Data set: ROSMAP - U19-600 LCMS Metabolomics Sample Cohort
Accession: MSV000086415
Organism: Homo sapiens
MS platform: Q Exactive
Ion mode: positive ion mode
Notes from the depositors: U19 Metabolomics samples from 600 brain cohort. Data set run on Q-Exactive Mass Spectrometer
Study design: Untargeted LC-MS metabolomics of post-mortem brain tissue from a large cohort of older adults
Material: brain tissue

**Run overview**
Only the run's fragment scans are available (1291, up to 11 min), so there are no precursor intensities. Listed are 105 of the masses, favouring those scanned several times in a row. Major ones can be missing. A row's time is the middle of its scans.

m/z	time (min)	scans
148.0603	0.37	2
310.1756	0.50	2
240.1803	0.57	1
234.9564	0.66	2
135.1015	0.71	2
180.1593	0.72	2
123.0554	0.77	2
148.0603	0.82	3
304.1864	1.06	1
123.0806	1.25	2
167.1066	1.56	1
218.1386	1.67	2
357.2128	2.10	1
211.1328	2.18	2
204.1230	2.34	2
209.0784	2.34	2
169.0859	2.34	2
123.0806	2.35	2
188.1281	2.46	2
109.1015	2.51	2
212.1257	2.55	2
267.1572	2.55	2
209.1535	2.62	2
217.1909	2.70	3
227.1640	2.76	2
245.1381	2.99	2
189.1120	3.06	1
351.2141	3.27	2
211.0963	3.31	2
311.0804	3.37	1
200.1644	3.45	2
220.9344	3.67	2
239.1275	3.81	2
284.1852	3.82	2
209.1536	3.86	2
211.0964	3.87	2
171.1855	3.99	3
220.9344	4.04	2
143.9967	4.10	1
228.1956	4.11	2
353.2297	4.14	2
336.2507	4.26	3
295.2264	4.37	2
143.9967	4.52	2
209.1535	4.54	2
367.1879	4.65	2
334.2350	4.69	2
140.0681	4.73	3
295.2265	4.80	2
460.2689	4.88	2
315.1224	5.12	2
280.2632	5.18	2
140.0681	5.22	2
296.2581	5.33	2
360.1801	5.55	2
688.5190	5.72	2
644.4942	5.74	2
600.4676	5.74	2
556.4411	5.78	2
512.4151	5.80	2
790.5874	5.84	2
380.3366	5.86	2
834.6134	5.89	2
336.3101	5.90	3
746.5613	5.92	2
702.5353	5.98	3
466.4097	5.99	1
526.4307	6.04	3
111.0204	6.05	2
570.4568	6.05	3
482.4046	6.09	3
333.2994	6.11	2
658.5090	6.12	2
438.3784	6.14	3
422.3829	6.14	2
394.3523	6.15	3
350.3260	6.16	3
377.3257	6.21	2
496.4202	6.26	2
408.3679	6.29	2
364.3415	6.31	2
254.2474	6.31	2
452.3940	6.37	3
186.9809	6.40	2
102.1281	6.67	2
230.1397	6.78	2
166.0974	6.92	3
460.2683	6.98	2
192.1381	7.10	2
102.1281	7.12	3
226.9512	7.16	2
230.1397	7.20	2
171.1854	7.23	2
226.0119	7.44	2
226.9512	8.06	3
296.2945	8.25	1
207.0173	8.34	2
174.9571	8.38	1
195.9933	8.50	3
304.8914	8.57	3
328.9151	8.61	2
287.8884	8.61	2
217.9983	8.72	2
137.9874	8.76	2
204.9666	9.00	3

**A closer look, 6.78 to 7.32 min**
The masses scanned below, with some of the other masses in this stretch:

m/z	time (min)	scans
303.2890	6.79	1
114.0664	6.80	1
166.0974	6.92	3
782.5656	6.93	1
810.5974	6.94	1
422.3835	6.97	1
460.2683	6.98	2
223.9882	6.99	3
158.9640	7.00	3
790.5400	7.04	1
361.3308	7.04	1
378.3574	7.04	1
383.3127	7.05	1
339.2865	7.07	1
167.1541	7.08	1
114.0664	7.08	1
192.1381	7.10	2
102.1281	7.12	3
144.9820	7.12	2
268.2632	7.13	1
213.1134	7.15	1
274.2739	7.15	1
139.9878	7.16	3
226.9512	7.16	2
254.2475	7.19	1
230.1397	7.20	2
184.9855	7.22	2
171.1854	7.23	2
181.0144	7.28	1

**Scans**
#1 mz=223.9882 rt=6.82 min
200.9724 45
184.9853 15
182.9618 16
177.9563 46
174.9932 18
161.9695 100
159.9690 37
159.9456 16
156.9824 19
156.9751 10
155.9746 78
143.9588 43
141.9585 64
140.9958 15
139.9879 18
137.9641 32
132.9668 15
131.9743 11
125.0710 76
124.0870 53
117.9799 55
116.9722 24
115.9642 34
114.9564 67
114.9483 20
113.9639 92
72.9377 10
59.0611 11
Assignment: Reads as inorganic or metal-containing ion. (p = 0.80)

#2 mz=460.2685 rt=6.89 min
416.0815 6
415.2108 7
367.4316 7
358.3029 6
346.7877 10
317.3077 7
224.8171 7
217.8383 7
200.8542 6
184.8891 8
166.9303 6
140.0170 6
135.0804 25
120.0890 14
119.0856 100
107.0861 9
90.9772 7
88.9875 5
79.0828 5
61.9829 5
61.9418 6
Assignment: Low-mass fragments fit 135.0804 C9H11O+, 119.0856 C9H11+, 107.0861 C8H11+. Ranked ion formulas (unconfirmed): C26H38NO6+ 0.17. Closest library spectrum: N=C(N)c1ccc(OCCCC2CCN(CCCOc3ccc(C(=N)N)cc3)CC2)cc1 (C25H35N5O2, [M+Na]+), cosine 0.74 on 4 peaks; too weak to name it.

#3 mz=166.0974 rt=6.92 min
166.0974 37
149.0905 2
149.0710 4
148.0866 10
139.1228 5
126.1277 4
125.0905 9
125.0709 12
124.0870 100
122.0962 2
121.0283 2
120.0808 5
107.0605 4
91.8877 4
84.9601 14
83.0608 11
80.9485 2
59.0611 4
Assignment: C8H12N3O+; most likely C8H11N3O as [M+H]+. No structure assigned. (p = 0.85).
Possible structures for C8H11N3O [M+H]+ (probability):
- N-(2,5-dimethylpyrimidin-4-yl)acetamide, CC(=O)Nc1nc(C)ncc1C (in silico), p=0.09
- CC(=O)Nc1cnc(C)nc1C (in silico), p=0.04
- CC(=O)Nc1nc(C)cnc1C (in silico), p=0.04
- not listed, p=0.83
Assigned peaks:
- 59.0611 C2H7N2+ (C6H5NO lost)
- 83.0608 C4H7N2+ (C4H5NO lost)
- 107.0605 C6H7N2+ (C2H5NO lost)
- 124.0870 C6H10N3+ (C2H2O lost)
- 125.0709 C6H9N2O+ (C2H3N lost)
- 148.0866 C8H10N3+ (H2O lost)
- 166.0974 precursor

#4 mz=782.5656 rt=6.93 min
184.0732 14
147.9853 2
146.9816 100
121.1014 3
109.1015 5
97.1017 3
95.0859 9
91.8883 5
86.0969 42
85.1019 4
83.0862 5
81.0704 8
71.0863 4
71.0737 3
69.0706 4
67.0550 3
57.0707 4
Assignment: C42H82NNaO8P+; most likely C42H82NO8P as [M+Na]+. No structure assigned. (p = 0.72).
Assigned peaks:
- 57.0707 C4H9+
- 69.0706 C5H9+
- 71.0863 C5H11+
- 81.0704 C6H9+
- 83.0862 C6H11+
- 85.1019 C6H13+
- 86.0969 C5H12N+
- 95.0859 C7H11+
- 109.1015 C8H13+
- 146.9816 C2H5NaO4P+

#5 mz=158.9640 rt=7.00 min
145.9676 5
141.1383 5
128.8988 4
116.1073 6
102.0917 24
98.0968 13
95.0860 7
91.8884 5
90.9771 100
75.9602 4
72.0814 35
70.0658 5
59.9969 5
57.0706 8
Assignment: Reads as salt cluster ion. This scan alone may not settle the call. (p = 0.78)

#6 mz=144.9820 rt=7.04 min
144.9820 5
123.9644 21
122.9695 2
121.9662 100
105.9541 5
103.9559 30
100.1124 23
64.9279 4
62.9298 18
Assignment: Reads as inorganic or metal-containing ion. (p = 0.80)

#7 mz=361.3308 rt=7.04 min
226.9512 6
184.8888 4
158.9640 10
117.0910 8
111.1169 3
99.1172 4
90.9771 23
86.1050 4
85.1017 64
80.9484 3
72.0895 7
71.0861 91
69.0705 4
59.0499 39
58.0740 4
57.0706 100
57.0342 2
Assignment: Tentatively 1-[1-(1-dodecoxypropan-2-yloxy)propan-2-yloxy]propan-2-ol, CCCCCCCCCCCCOCC(C)OCC(C)OCC(C)O or a related isomer (C21H44O4, [M+H]+). (p = 0.51).
Assigned peaks:
- 57.0706 C4H9+
- 59.0499 C3H7O+
- 71.0861 C5H11+
- 85.1017 C6H13+
- 99.1172 C7H15+
- 117.0910 C6H13O2+

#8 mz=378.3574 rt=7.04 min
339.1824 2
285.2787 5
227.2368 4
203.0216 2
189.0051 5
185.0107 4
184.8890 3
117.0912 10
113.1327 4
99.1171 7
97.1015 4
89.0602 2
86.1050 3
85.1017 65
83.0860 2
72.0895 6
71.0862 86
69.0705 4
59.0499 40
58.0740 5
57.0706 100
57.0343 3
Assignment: Appears at about the same time as scan 7, and the two masses fit one molecule, C21H44O4, as [M+H]+ there and [M+NH4]+ here. Tentatively 1-[1-(1-dodecoxypropan-2-yloxy)propan-2-yloxy]propan-2-ol, CCCCCCCCCCCCOCC(C)OCC(C)OCC(C)O or a related isomer (C21H44O4, [M+NH4]+). (p = 0.69).
Assigned peaks:
- 57.0706 C4H9+
- 59.0499 C3H7O+
- 71.0862 C5H11+
- 85.1017 C6H13+
- 99.1171 C7H15+
- 117.0912 C6H13O2+
- 285.2787 C18H37O2+

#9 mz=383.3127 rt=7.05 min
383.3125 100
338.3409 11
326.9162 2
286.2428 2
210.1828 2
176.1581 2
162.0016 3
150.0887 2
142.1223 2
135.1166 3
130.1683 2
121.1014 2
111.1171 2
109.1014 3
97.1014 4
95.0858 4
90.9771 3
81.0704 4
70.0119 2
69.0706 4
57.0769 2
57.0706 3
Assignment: Comes out with scan 7, and together they fit one molecule, C21H44O4, as [M+H]+ there and [M+Na]+ here. That would make the ion C21H44NaO4+.

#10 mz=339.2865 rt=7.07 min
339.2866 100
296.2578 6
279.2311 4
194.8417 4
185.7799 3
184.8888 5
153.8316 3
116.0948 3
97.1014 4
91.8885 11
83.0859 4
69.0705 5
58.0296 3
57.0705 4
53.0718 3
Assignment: The ion is C19H40NaO3+. This ion alone may not settle the call.

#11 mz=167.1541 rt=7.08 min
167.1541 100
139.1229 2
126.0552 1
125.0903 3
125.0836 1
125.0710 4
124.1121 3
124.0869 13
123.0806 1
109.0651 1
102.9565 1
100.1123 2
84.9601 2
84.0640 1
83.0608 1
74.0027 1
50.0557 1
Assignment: Ion formula probably C10H19N2+. This scan alone may not settle the call.

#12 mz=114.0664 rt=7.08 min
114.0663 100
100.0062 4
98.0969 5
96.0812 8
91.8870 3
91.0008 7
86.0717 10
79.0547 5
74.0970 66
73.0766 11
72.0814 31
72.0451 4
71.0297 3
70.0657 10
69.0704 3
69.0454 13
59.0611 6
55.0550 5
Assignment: Ion formula probably C4H8N3O+. The call may need more than this one scan.

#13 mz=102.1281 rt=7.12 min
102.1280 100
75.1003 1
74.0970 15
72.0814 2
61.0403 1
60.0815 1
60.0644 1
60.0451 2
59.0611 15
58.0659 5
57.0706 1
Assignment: The ion is C6H16N+. (p = 0.97).
Assigned peaks:
- 58.0659 C3H8N+ (C3H8 lost)
- 60.0815 C3H10N+ (C3H6 lost)
- 72.0814 C4H10N+ (C2H6 lost)
- 74.0970 C4H12N+ (C2H4 lost)
- 102.1280 precursor

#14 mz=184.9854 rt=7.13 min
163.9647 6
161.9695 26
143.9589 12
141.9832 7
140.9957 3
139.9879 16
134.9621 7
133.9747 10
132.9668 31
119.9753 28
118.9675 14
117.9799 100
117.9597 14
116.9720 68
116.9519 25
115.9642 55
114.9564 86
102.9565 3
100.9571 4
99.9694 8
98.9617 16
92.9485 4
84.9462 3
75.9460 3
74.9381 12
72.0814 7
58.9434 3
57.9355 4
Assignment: Reads as inorganic or metal-containing ion. This scan alone may not settle the call. (p = 0.78)

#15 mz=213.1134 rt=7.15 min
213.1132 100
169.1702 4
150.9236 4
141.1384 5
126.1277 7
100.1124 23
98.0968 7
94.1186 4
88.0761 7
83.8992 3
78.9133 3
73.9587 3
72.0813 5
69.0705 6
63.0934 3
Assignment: Ion formula probably C12H13N4+. This ion alone may not settle the call.

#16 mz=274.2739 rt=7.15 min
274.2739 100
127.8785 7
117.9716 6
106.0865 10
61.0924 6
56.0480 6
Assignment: The ion is C16H36NO2+.

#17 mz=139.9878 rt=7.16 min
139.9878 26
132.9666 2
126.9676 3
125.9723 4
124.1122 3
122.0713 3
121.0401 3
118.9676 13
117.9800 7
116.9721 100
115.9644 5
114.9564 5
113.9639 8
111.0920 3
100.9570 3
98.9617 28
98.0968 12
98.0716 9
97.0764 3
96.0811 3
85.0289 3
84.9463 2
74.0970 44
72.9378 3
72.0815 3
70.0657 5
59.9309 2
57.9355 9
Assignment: Reads as inorganic or metal-containing ion. (p = 0.80)

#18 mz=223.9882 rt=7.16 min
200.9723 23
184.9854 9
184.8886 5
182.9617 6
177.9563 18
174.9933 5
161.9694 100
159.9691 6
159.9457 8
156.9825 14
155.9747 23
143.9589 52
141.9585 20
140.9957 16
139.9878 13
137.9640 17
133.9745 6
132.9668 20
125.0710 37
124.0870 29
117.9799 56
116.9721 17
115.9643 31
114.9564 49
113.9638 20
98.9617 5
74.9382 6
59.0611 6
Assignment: Reads as inorganic or metal-containing ion. (p = 0.80)

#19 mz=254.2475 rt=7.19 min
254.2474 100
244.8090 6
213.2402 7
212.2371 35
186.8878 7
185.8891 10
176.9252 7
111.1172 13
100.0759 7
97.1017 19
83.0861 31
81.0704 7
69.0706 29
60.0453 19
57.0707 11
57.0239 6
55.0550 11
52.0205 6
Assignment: C16H32NO+; most likely C16H31NO as [M+H]+. No structure assigned. (p = 0.78).
Assigned peaks:
- 55.0550 C4H7+ (C12H25NO lost)
- 57.0707 C4H9+ (C12H23NO lost)
- 60.0453 C2H6NO+ (C14H26 lost)
- 69.0706 C5H9+ (C11H23NO lost)
- 81.0704 C6H9+ (C10H23NO lost)
- 83.0861 C6H11+ (C10H21NO lost)
- 97.1017 C7H13+ (C9H19NO lost)
- 100.0759 C5H10NO+ (C11H22 lost)
- 111.1172 C8H15+ (C8H17NO lost)
- 212.2371 C14H30N+ (C2H2O lost)
- 254.2474 precursor

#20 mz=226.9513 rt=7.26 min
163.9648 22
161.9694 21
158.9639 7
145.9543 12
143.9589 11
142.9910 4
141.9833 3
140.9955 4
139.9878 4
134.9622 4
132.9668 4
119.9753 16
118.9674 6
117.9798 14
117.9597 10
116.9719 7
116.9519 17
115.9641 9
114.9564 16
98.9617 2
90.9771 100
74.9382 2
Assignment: Reads as salt cluster ion. (p = 0.80)

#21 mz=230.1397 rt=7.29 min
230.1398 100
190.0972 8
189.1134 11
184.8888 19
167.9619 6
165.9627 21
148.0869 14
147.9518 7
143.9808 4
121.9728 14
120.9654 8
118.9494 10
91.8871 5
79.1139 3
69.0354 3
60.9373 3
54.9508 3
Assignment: Ion formula probably C12H16N5+. This scan alone may not settle the call.

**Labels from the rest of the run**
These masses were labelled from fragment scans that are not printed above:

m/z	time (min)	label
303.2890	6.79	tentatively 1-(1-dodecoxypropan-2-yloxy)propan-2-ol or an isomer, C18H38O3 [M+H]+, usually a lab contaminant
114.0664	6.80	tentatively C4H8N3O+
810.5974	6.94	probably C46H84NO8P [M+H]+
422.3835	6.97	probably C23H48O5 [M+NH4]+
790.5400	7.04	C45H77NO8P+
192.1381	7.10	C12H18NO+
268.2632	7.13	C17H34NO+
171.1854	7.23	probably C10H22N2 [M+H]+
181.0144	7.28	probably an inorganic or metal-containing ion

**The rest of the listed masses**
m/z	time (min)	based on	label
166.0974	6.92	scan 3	probably C8H11N3O [M+H]+
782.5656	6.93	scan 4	probably C42H82NO8P [M+Na]+
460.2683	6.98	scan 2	no label
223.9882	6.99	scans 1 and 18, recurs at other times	probably an inorganic or metal-containing ion (perhaps background, or a peak's tail)
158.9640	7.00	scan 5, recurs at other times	probably a salt cluster ion (perhaps background, or a peak's tail)
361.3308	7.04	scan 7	tentatively 1-[1-(1-dodecoxypropan-2-yloxy)propan-2-yloxy]propan-2-ol or an isomer, C21H44O4 [M+H]+, usually a lab contaminant
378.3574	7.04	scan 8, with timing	probably [M+NH4]+ of the molecule that gives 361.3308 (C21H44O4), usually a lab contaminant
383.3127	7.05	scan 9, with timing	probably [M+Na]+ of the molecule that gives 361.3308 (C21H44O4), usually a lab contaminant
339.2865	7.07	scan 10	probably C19H40NaO3+
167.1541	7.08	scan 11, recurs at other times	tentatively C10H19N2+ (perhaps background, or a peak's tail)
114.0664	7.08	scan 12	tentatively C4H8N3O+
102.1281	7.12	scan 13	C6H16N+
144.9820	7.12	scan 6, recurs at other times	probably an inorganic or metal-containing ion (perhaps background, or a peak's tail)
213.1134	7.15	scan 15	tentatively C12H13N4+
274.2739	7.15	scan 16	probably C16H36NO2+
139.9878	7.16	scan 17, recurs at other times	probably an inorganic or metal-containing ion (perhaps background, or a peak's tail)
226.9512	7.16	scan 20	probably a salt cluster ion
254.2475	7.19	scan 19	probably C16H31NO [M+H]+
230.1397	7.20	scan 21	tentatively C12H16N5+
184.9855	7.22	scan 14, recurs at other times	probably an inorganic or metal-containing ion (perhaps background, or a peak's tail)

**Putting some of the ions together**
- At 7.04 min, 3 masses probably come from one molecule, tentatively 1-[1-(1-dodecoxypropan-2-yloxy)propan-2-yloxy]propan-2-ol or an isomer (C21H44O4), usually a lab contaminant: 361.3308 [M+H]+, 383.3127 [M+Na]+ and 378.3574 [M+NH4]+.